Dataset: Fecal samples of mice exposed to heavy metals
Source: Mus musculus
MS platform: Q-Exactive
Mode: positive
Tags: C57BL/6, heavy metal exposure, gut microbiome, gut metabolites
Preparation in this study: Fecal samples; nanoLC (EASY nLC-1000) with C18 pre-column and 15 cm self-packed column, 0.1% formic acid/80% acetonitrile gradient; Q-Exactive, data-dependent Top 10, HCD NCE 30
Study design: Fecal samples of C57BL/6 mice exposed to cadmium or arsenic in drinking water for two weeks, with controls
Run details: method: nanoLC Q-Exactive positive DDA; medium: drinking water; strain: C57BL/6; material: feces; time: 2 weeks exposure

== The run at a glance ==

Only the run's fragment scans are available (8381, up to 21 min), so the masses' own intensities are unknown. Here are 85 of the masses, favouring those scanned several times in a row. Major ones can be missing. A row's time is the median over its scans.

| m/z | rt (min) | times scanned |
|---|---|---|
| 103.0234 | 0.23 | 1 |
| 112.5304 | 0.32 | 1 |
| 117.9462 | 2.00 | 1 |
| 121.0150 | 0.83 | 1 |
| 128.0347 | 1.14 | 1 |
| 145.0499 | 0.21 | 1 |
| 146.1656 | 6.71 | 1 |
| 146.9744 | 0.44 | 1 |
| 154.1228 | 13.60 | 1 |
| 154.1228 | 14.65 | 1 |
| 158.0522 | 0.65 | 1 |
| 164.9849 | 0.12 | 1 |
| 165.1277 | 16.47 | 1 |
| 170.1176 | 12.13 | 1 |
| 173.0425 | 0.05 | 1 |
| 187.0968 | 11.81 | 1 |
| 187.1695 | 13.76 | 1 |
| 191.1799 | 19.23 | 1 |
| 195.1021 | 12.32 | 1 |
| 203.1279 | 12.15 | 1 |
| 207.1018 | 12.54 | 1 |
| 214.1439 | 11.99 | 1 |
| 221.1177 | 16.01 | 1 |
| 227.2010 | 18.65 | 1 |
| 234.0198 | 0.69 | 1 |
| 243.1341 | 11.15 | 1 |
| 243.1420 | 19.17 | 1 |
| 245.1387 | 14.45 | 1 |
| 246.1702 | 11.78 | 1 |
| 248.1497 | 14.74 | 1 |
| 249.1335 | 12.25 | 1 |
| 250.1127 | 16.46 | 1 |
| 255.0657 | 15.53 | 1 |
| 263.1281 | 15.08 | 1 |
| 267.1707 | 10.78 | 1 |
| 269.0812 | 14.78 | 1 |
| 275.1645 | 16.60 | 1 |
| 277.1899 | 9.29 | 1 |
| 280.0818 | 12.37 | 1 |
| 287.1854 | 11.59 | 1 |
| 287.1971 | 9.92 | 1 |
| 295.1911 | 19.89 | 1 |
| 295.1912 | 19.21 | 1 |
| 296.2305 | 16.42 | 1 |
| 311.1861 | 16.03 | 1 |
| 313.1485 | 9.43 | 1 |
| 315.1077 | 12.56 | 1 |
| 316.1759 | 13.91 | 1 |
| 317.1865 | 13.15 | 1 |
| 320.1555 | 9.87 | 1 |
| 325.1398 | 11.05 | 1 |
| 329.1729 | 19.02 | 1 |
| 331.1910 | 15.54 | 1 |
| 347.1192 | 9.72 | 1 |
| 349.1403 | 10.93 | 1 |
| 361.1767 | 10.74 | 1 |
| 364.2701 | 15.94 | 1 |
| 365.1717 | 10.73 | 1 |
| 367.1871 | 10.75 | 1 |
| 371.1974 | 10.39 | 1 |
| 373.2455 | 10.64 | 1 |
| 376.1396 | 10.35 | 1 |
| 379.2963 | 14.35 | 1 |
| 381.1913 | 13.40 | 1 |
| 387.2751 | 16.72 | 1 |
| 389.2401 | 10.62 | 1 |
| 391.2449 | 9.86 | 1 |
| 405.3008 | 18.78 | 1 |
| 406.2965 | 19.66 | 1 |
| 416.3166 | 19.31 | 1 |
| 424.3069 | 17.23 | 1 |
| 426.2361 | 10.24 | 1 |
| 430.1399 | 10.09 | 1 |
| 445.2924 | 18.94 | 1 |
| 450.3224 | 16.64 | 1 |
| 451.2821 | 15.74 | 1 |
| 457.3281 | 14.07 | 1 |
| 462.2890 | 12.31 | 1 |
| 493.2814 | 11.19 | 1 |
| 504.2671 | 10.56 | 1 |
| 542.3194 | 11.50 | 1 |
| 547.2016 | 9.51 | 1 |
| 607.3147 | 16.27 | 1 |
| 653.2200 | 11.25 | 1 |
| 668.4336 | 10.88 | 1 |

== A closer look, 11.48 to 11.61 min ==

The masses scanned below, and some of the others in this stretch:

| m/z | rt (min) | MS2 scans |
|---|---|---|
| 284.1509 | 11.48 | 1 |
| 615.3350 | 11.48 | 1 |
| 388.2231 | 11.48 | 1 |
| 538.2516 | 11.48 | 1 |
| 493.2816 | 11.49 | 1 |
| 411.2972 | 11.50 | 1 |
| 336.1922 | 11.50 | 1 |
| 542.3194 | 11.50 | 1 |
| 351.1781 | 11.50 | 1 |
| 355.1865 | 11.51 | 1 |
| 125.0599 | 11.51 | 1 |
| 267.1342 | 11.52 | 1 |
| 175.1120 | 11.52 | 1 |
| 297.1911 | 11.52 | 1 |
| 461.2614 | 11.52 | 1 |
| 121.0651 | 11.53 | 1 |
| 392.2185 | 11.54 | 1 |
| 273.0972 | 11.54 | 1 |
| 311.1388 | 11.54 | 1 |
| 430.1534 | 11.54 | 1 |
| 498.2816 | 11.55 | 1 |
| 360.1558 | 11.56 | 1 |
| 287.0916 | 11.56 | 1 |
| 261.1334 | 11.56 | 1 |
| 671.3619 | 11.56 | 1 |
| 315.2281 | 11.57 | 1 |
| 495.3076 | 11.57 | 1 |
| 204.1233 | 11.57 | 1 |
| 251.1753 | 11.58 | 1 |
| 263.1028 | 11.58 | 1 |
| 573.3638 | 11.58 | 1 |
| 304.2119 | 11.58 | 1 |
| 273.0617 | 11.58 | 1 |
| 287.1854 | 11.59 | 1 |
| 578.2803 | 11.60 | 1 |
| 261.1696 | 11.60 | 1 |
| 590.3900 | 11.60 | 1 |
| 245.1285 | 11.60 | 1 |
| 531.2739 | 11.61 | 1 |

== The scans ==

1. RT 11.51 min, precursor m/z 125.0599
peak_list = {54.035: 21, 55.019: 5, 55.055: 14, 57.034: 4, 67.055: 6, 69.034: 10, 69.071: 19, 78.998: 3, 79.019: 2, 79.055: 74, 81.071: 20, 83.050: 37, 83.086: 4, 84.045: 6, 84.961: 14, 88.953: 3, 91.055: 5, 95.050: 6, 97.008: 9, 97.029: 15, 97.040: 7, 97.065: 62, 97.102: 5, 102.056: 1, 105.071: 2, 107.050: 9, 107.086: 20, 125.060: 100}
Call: The ion is C7H9O2+.
Peak formulas, by exact mass: 55.019 = C3H3O+ | 55.055 = C4H7+ | 57.034 = C3H5O+ | 67.055 = C5H7+ | 69.034 = C4H5O+ | 69.071 = C5H9+ | 79.055 = C6H7+ | 81.071 = C6H9+ | 83.050 = C5H7O+ | 95.050 = C6H7O+ | 97.029 = C5H5O2+ | 97.065 = C6H9O+ | 107.050 = C7H7O+ | 125.060 = precursor

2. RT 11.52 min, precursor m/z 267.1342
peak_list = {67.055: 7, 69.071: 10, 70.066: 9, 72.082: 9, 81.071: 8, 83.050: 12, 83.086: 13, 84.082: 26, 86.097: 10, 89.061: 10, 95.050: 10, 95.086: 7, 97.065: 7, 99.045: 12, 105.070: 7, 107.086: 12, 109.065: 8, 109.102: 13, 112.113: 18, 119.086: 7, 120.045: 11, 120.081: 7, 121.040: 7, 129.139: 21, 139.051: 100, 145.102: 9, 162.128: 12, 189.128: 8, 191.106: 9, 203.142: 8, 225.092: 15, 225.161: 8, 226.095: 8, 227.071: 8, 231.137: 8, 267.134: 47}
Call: Low-mass fragments fit 145.102 C11H13+, 139.051 C6H7N2O2+, 129.139 C7H17N2+, 120.081 C8H10N+, 119.086 C9H11+, 112.113 C7H14N+, 109.102 C8H13+, 109.065 C7H9O+, 107.086 C8H11+, 105.070 C8H9+, 99.045 C5H7O2+, 97.065 C6H9O+, 95.086 C7H11+, 95.050 C6H7O+, 89.061 C4H9O2+, 86.097 C5H12N+, 84.082 C5H10N+, 83.086 C6H11+, 83.050 C5H7O+, 81.071 C6H9+, 72.082 C4H10N+, 70.066 C4H8N+, 69.071 C5H9+, 67.055 C5H7+. Often a marker: 84.082 (lysine or pipecolate immonium); isomers are possible. Tentative formulas, best first: C13H19N2O4+, score 0.37.

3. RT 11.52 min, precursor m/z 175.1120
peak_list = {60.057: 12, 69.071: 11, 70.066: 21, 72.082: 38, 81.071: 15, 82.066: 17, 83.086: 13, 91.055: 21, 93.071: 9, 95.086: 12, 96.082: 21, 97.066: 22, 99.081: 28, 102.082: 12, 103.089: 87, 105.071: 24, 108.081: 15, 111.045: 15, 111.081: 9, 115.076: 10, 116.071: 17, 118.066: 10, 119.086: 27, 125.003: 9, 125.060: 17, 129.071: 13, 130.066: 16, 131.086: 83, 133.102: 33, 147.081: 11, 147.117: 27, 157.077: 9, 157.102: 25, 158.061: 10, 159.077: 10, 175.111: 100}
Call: Losses from the precursor: H2O to 157.102, CO to 147.117, C2H2O to 133.102, C6H6 to 97.066. Low-mass fragments fit 157.102 C12H13+, 147.117 C11H15+, 133.102 C10H13+, 131.086 C10H11+, 130.066 C9H8N+, 129.071 C10H9+, 119.086 C9H11+, 118.066 C8H8N+, 108.081 C7H10N+, 105.071 C8H9+, 97.066 C6H9O+, 95.086 C7H11+, 93.071 C7H9+, 91.055 C7H7+, 83.086 C6H11+, 81.071 C6H9+, 69.071 C5H9+. Often a marker: 130.066 (indole methylene), 91.055 (benzyl or tropylium); isomers are possible.

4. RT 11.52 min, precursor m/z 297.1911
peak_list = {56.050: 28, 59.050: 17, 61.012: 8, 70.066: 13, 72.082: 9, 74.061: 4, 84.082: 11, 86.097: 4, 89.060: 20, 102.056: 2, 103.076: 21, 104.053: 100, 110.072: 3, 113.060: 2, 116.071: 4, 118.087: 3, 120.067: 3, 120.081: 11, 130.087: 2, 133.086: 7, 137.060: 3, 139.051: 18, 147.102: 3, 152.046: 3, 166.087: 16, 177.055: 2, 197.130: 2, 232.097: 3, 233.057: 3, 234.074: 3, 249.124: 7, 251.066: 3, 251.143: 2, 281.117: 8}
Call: Low-mass fragments fit 139.051 C6H7N2O2+, 133.086 C6H13O3+, 120.081 C8H10N+, 103.076 C5H11O2+, 89.060 C4H9O2+, 84.082 C5H10N+, 72.082 C4H10N+, 70.066 C4H8N+, 59.050 C3H7O+. Often a marker: 89.060 (polyethylene glycol unit); isomers are possible.

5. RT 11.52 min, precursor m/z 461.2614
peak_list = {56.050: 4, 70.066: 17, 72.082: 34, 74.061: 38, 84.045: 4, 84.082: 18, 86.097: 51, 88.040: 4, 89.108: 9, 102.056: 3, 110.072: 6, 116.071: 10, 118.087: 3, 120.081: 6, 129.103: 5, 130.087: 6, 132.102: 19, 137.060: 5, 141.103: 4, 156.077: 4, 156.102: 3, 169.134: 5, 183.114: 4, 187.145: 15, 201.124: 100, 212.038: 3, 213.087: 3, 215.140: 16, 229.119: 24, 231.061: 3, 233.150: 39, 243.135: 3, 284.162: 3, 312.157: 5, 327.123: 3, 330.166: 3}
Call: Ion C20H37N4O8+, likely [M+H]+ of C20H36N4O8; structure open.
Peak formulas, by exact mass: 70.066 = C4H8N+ | 72.082 = C4H10N+ | 74.061 = C3H8NO+ | 84.082 = C5H10N+ | 86.097 = C5H12N+ | 89.108 = C4H13N2+ | 110.072 = C5H8N3+ | 116.071 = C5H10NO2+ | 120.081 = C8H10N+ | 129.103 = C6H13N2O+ | 130.087 = C6H12NO2+ | 132.102 = C6H14NO2+ | 137.060 = C8H9O2+ | 141.103 = C7H13N2O+ | 169.134 = C9H17N2O+ | 183.114 = C9H15N2O2+ | 187.145 = C9H19N2O2+ | 201.124 = C9H17N2O3+ | 215.140 = C10H19N2O3+ | 229.119 = C10H17N2O4+ | 233.150 = C10H21N2O4+ | 312.157 = C14H22N3O5+
Possible structures for C20H36N4O8 [M+H]+ (probability): CC(C)CC(NC(=O)C(NC(=O)C(NC(=O)C(N)CCC(=O)O)C(C)C)C(C)O)C(=O)O (in silico): 0.08 | CCC(C)C(NC(=O)C(NC(=O)C(NC(=O)C(N)CCC(=O)O)C(C)C)C(C)O)C(=O)O (in silico): 0.03 | none of these: 0.89

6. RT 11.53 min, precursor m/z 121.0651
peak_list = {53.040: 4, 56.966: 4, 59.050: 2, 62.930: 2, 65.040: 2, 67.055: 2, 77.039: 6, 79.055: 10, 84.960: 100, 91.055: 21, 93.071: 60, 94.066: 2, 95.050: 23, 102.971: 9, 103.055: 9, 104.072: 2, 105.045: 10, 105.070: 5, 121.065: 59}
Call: The ion is C8H9O+.
Peak formulas, by exact mass: 77.039 = C6H5+ | 79.055 = C6H7+ | 91.055 = C7H7+ | 93.071 = C7H9+ | 95.050 = C6H7O+ | 103.055 = C8H7+ | 121.065 = precursor

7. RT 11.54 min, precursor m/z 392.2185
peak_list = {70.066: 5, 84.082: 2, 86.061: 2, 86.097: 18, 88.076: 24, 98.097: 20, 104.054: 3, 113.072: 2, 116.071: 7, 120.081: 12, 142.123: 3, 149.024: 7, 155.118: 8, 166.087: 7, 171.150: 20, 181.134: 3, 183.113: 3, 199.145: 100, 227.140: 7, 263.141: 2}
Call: Tentative composition C20H30N3O5+.
Peak formulas, by exact mass: 70.066 = C4H8N+ | 86.097 = C5H12N+ | 88.076 = C4H10NO+ | 98.097 = C6H12N+ | 116.071 = C5H10NO2+ | 120.081 = C8H10N+ | 149.024 = C8H5O3+ | 155.118 = C8H15N2O+ | 166.087 = C9H12NO2+ | 171.150 = C9H19N2O+ | 199.145 = C10H19N2O2+ | 227.140 = C11H19N2O3+

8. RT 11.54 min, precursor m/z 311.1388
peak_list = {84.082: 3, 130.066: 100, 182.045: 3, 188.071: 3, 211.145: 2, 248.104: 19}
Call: Low-mass fragments fit 130.066 C9H8N+. Often a marker: 130.066 (indole methylene); isomers are possible. Tentative formulas, best first: C18H19N2O3+, score 0.51. If right, neutral C18H18N2O3, [M+H]+.

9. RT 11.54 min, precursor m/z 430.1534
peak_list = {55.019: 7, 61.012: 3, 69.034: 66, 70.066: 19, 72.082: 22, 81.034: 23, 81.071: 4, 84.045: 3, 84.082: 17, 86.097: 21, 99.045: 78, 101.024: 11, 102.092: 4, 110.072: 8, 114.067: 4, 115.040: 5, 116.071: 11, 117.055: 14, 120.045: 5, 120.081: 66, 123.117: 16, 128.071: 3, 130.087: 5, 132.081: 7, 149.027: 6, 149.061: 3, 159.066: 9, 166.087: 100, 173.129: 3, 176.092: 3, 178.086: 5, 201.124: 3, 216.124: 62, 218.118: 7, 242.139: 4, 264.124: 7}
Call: Low-mass fragments fit 132.081 C9H10N+, 123.117 C9H15+, 120.081 C8H10N+, 117.055 C5H9O3+, 116.071 C5H10NO2+, 110.072 C5H8N3+, 101.024 C4H5O3+, 99.045 C5H7O2+, 86.097 C5H12N+, 84.082 C5H10N+, 81.034 C5H5O+, 72.082 C4H10N+, 70.066 C4H8N+, 69.034 C4H5O+, 55.019 C3H3O+. Often a marker: 120.081 (phenylalanine immonium), 86.097 (leucine or isoleucine immonium), 84.082 (lysine or pipecolate immonium); isomers are possible. Tentative formulas, best first: C22H25ClN3O4+, score 0.44; C19H28NO8S+, score 0.13.

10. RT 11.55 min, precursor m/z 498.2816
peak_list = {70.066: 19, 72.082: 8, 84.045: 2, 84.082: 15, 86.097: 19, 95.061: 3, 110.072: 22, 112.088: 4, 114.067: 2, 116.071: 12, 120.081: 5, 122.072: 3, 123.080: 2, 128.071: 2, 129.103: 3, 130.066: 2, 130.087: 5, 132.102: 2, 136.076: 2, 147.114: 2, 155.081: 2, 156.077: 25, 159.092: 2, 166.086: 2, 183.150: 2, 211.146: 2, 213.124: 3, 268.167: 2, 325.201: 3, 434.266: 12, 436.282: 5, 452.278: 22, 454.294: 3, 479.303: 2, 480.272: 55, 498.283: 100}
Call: Losses from the precursor: H2O to 480.272, CH2O2 to 452.278, CH2O2 + H2O to 434.266. Tentative formulas, best first: C24H40N3O8+, score 0.89. If right, neutral C24H39N3O8, [M+H]+. If C24H40N3O8+: fragments: 480.272 C24H38N3O7+, 454.294 C23H40N3O6+, 452.278 C23H38N3O6+, 436.282 C23H38N3O5+, 434.266 C23H36N3O5+, 213.124 C10H17N2O3+, 166.086 C9H12NO2+, 156.077 C6H10N3O2+, 155.081 C7H11N2O2+, 130.087 C6H12NO2+, 129.103 C6H13N2O+, 128.071 C6H10NO2+, 122.072 C6H8N3+, 120.081 C8H10N+, 116.071 C5H10NO2+, 112.088 C5H10N3+, 110.072 C5H8N3+, 95.061 C5H7N2+, 86.097 C5H12N+, 84.082 C5H10N+, 72.082 C4H10N+, 70.066 C4H8N+.

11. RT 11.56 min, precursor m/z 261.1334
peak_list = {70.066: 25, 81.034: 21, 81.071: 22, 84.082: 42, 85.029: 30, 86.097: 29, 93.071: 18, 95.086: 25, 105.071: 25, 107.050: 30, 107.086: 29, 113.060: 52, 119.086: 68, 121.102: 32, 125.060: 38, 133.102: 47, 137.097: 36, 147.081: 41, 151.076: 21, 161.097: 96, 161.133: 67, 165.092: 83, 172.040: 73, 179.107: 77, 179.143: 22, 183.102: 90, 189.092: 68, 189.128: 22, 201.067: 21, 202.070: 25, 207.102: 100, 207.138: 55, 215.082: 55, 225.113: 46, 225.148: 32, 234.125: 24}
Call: Losses from the precursor: 2 H2O to 225.113, 3 H2O to 207.102, C6H12O6 to 81.071. Low-mass fragments fit 137.097 C9H13O+, 125.060 C7H9O2+, 121.102 C9H13+, 113.060 C6H9O2+, 107.086 C8H11+, 107.050 C7H7O+, 105.071 C8H9+, 95.086 C7H11+, 93.071 C7H9+, 86.097 C5H12N+, 85.029 C4H5O2+, 84.082 C5H10N+, 81.071 C6H9+, 81.034 C5H5O+, 70.066 C4H8N+. Often a marker: 86.097 (leucine or isoleucine immonium), 84.082 (lysine or pipecolate immonium), 70.066 (proline immonium); isomers are possible.

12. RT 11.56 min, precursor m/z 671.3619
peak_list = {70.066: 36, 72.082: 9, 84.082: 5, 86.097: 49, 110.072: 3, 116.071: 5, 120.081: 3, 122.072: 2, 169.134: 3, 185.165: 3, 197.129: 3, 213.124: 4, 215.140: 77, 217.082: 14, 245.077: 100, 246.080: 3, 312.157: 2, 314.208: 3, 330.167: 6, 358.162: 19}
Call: The ion is C30H51N6O11+. Class: Polypeptides.
Peak formulas, by exact mass: 70.066 = C4H8N+ | 72.082 = C4H10N+ | 84.082 = C5H10N+ | 86.097 = C5H12N+ | 116.071 = C5H10NO2+ | 213.124 = C10H17N2O3+ | 215.140 = C10H19N2O3+ | 217.082 = C8H13N2O5+ | 245.077 = C9H13N2O6+ | 330.167 = C14H24N3O6+

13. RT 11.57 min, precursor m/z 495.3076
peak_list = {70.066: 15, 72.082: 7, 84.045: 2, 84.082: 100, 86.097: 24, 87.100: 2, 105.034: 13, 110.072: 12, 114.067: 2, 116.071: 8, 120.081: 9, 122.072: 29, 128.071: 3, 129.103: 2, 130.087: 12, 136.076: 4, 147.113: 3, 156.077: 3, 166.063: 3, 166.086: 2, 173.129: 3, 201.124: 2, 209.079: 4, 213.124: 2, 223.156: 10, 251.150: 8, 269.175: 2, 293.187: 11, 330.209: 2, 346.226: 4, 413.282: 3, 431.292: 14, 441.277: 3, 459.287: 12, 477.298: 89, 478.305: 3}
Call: Tentative composition C26H43N2O7+.
Peak formulas, by exact mass: 70.066 = C4H8N+ | 72.082 = C4H10N+ | 84.082 = C5H10N+ | 86.097 = C5H12N+ | 105.034 = C7H5O+ | 116.071 = C5H10NO2+ | 120.081 = C8H10N+ | 130.087 = C6H12NO2+ | 223.156 = C10H23O5+ | 251.150 = C11H23O6+ | 293.187 = C16H25N2O3+ | 431.292 = C25H39N2O4+ | 459.287 = C26H39N2O5+ | 477.298 = C26H41N2O6+

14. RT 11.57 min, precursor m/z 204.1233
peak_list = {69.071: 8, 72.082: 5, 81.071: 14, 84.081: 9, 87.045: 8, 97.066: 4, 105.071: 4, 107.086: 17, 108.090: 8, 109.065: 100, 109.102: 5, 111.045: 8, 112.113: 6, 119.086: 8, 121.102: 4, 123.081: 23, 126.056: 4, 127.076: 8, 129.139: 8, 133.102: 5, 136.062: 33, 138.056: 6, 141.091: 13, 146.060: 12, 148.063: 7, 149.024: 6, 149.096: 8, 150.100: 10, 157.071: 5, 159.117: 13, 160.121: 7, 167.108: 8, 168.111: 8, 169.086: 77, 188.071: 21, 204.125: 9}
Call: Ion C9H18NO4+, likely [M+NH4]+ of C9H14O4; structure open. This scan alone may not settle the call.
Peak formulas, by exact mass: 69.071 = C5H9+ | 81.071 = C6H9+ | 87.045 = C4H7O2+ | 97.066 = C6H9O+ | 105.071 = C8H9+ | 107.086 = C8H11+ | 109.065 = C7H9O+ | 109.102 = C8H13+ | 111.045 = C6H7O2+ | 123.081 = C8H11O+ | 127.076 = C7H11O2+ | 141.091 = C8H13O2+ | 169.086 = C9H13O3+ | 204.125 = precursor

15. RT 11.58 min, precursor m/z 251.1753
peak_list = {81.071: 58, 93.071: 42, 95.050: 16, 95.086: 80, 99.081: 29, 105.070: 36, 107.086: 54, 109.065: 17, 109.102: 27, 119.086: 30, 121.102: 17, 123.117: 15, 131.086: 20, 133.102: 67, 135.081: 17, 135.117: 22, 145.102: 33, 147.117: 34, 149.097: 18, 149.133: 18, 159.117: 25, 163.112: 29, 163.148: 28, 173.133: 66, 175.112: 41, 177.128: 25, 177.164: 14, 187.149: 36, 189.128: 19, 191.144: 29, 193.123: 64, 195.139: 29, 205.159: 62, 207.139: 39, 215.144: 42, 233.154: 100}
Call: Low-mass fragments fit 173.133 C13H17+, 163.148 C12H19+, 159.117 C12H15+, 149.133 C11H17+, 147.117 C11H15+, 145.102 C11H13+, 135.117 C10H15+, 133.102 C10H13+, 131.086 C10H11+, 123.117 C9H15+, 121.102 C9H13+, 119.086 C9H11+, 109.102 C8H13+, 109.065 C7H9O+, 107.086 C8H11+, 105.070 C8H9+, 99.081 C6H11O+, 95.086 C7H11+, 95.050 C6H7O+, 93.071 C7H9+, 81.071 C6H9+.

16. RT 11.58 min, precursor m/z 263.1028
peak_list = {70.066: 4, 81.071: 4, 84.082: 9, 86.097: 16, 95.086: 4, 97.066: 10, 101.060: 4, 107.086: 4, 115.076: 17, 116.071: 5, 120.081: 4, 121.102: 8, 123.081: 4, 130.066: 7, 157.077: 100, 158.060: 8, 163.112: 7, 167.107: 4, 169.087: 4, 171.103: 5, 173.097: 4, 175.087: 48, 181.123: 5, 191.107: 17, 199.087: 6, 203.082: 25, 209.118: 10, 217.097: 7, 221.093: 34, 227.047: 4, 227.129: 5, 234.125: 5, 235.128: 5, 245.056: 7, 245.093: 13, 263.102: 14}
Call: Ion C13H15N2O4+, likely [M+H]+ of C13H14N2O4; structure open.
Peak formulas, by exact mass: 70.066 = C4H8N+ | 81.071 = C6H9+ | 84.082 = C5H10N+ | 95.086 = C7H11+ | 97.066 = C6H9O+ | 107.086 = C8H11+ | 115.076 = C6H11O2+ | 116.071 = C5H10NO2+ | 121.102 = C9H13+ | 130.066 = C9H8N+ | 157.077 = C10H9N2+ | 158.060 = C10H8NO+ | 163.112 = C11H15O+ | 167.107 = C10H15O2+ | 175.087 = C10H11N2O+ | 191.107 = C12H15O2+ | 199.087 = C12H11N2O+ | 203.082 = C11H11N2O2+ | 221.093 = C11H13N2O3+ | 245.093 = C13H13N2O3+ | 263.102 = precursor
Possible structures for C13H14N2O4 [M+H]+ (probability): CC(=O)N1C(C(=O)O)CC2(O)c3ccccc3NC12: 0.15 | 2-acetamido-3-(2-oxo-1,3-dihydroindol-3-yl)propanoic acid, CC(=O)NC(CC1C(=O)Nc2ccccc21)C(=O)O: 0.06 | 2-[acetyl(hydroxy)amino]-3-(1H-indol-3-yl)propanoic acid, CC(=O)N(O)C(Cc1c[nH]c2ccccc12)C(=O)O: 0.03 | none of these: 0.76

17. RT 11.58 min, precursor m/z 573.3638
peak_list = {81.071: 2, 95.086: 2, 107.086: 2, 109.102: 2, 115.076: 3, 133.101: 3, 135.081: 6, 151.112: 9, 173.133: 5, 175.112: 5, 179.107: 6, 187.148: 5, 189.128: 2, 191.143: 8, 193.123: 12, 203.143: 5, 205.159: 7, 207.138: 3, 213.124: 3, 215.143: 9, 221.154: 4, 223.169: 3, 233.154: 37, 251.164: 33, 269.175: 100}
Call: The ion is C30H53O10+.

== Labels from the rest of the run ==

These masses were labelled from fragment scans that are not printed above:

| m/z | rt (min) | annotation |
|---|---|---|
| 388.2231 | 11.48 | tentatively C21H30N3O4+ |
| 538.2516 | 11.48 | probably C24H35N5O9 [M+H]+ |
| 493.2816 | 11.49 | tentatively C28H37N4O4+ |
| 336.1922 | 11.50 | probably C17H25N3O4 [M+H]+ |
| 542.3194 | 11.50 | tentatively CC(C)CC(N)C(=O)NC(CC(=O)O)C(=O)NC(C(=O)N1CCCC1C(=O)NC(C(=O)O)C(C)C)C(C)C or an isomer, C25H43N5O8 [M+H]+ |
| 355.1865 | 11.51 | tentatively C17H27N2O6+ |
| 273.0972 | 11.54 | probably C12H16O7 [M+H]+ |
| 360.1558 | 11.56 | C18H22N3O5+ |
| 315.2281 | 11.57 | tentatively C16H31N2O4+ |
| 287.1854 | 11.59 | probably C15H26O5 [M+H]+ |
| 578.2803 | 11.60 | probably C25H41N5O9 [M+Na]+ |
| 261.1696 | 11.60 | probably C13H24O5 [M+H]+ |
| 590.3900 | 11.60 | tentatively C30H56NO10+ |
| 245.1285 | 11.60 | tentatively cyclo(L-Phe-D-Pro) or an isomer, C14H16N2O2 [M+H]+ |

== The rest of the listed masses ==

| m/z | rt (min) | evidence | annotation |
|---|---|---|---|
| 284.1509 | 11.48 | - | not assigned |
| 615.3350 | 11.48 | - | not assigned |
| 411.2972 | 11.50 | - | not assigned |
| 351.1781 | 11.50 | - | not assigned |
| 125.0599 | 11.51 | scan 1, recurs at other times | C7H9O2+ (perhaps background, or a peak's tail) |
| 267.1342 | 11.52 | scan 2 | not assigned |
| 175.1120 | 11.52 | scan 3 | not assigned |
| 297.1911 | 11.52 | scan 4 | not assigned |
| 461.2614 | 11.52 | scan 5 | probably C20H36N4O8 [M+H]+ |
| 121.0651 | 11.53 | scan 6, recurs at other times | C8H9O+ (perhaps background, or a peak's tail) |
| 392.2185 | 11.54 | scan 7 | tentatively C20H30N3O5+ |
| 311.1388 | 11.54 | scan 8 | not assigned |
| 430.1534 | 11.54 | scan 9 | not assigned |
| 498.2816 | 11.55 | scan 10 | not assigned |
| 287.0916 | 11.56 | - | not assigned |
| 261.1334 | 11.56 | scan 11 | not assigned |
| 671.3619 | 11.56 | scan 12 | C30H51N6O11+ |
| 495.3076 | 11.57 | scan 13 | tentatively C26H43N2O7+ |
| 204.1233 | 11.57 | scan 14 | probably C9H14O4 [M+NH4]+ |
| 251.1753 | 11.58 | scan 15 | not assigned |
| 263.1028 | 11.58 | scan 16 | probably C13H14N2O4 [M+H]+ |
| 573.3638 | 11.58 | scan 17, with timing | probably [2M+H]+ of the molecule that gives 287.1854 (C15H26O5) |
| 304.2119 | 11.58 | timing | probably [M+NH4]+ of the molecule that gives 287.1854 (C15H26O5) |
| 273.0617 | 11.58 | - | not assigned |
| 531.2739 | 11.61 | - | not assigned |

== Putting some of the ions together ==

- At 11.59 min, 3 masses probably come from one molecule, C15H26O5: 287.1854 [M+H]+, 304.2119 [M+NH4]+ and 573.3638 [2M+H]+.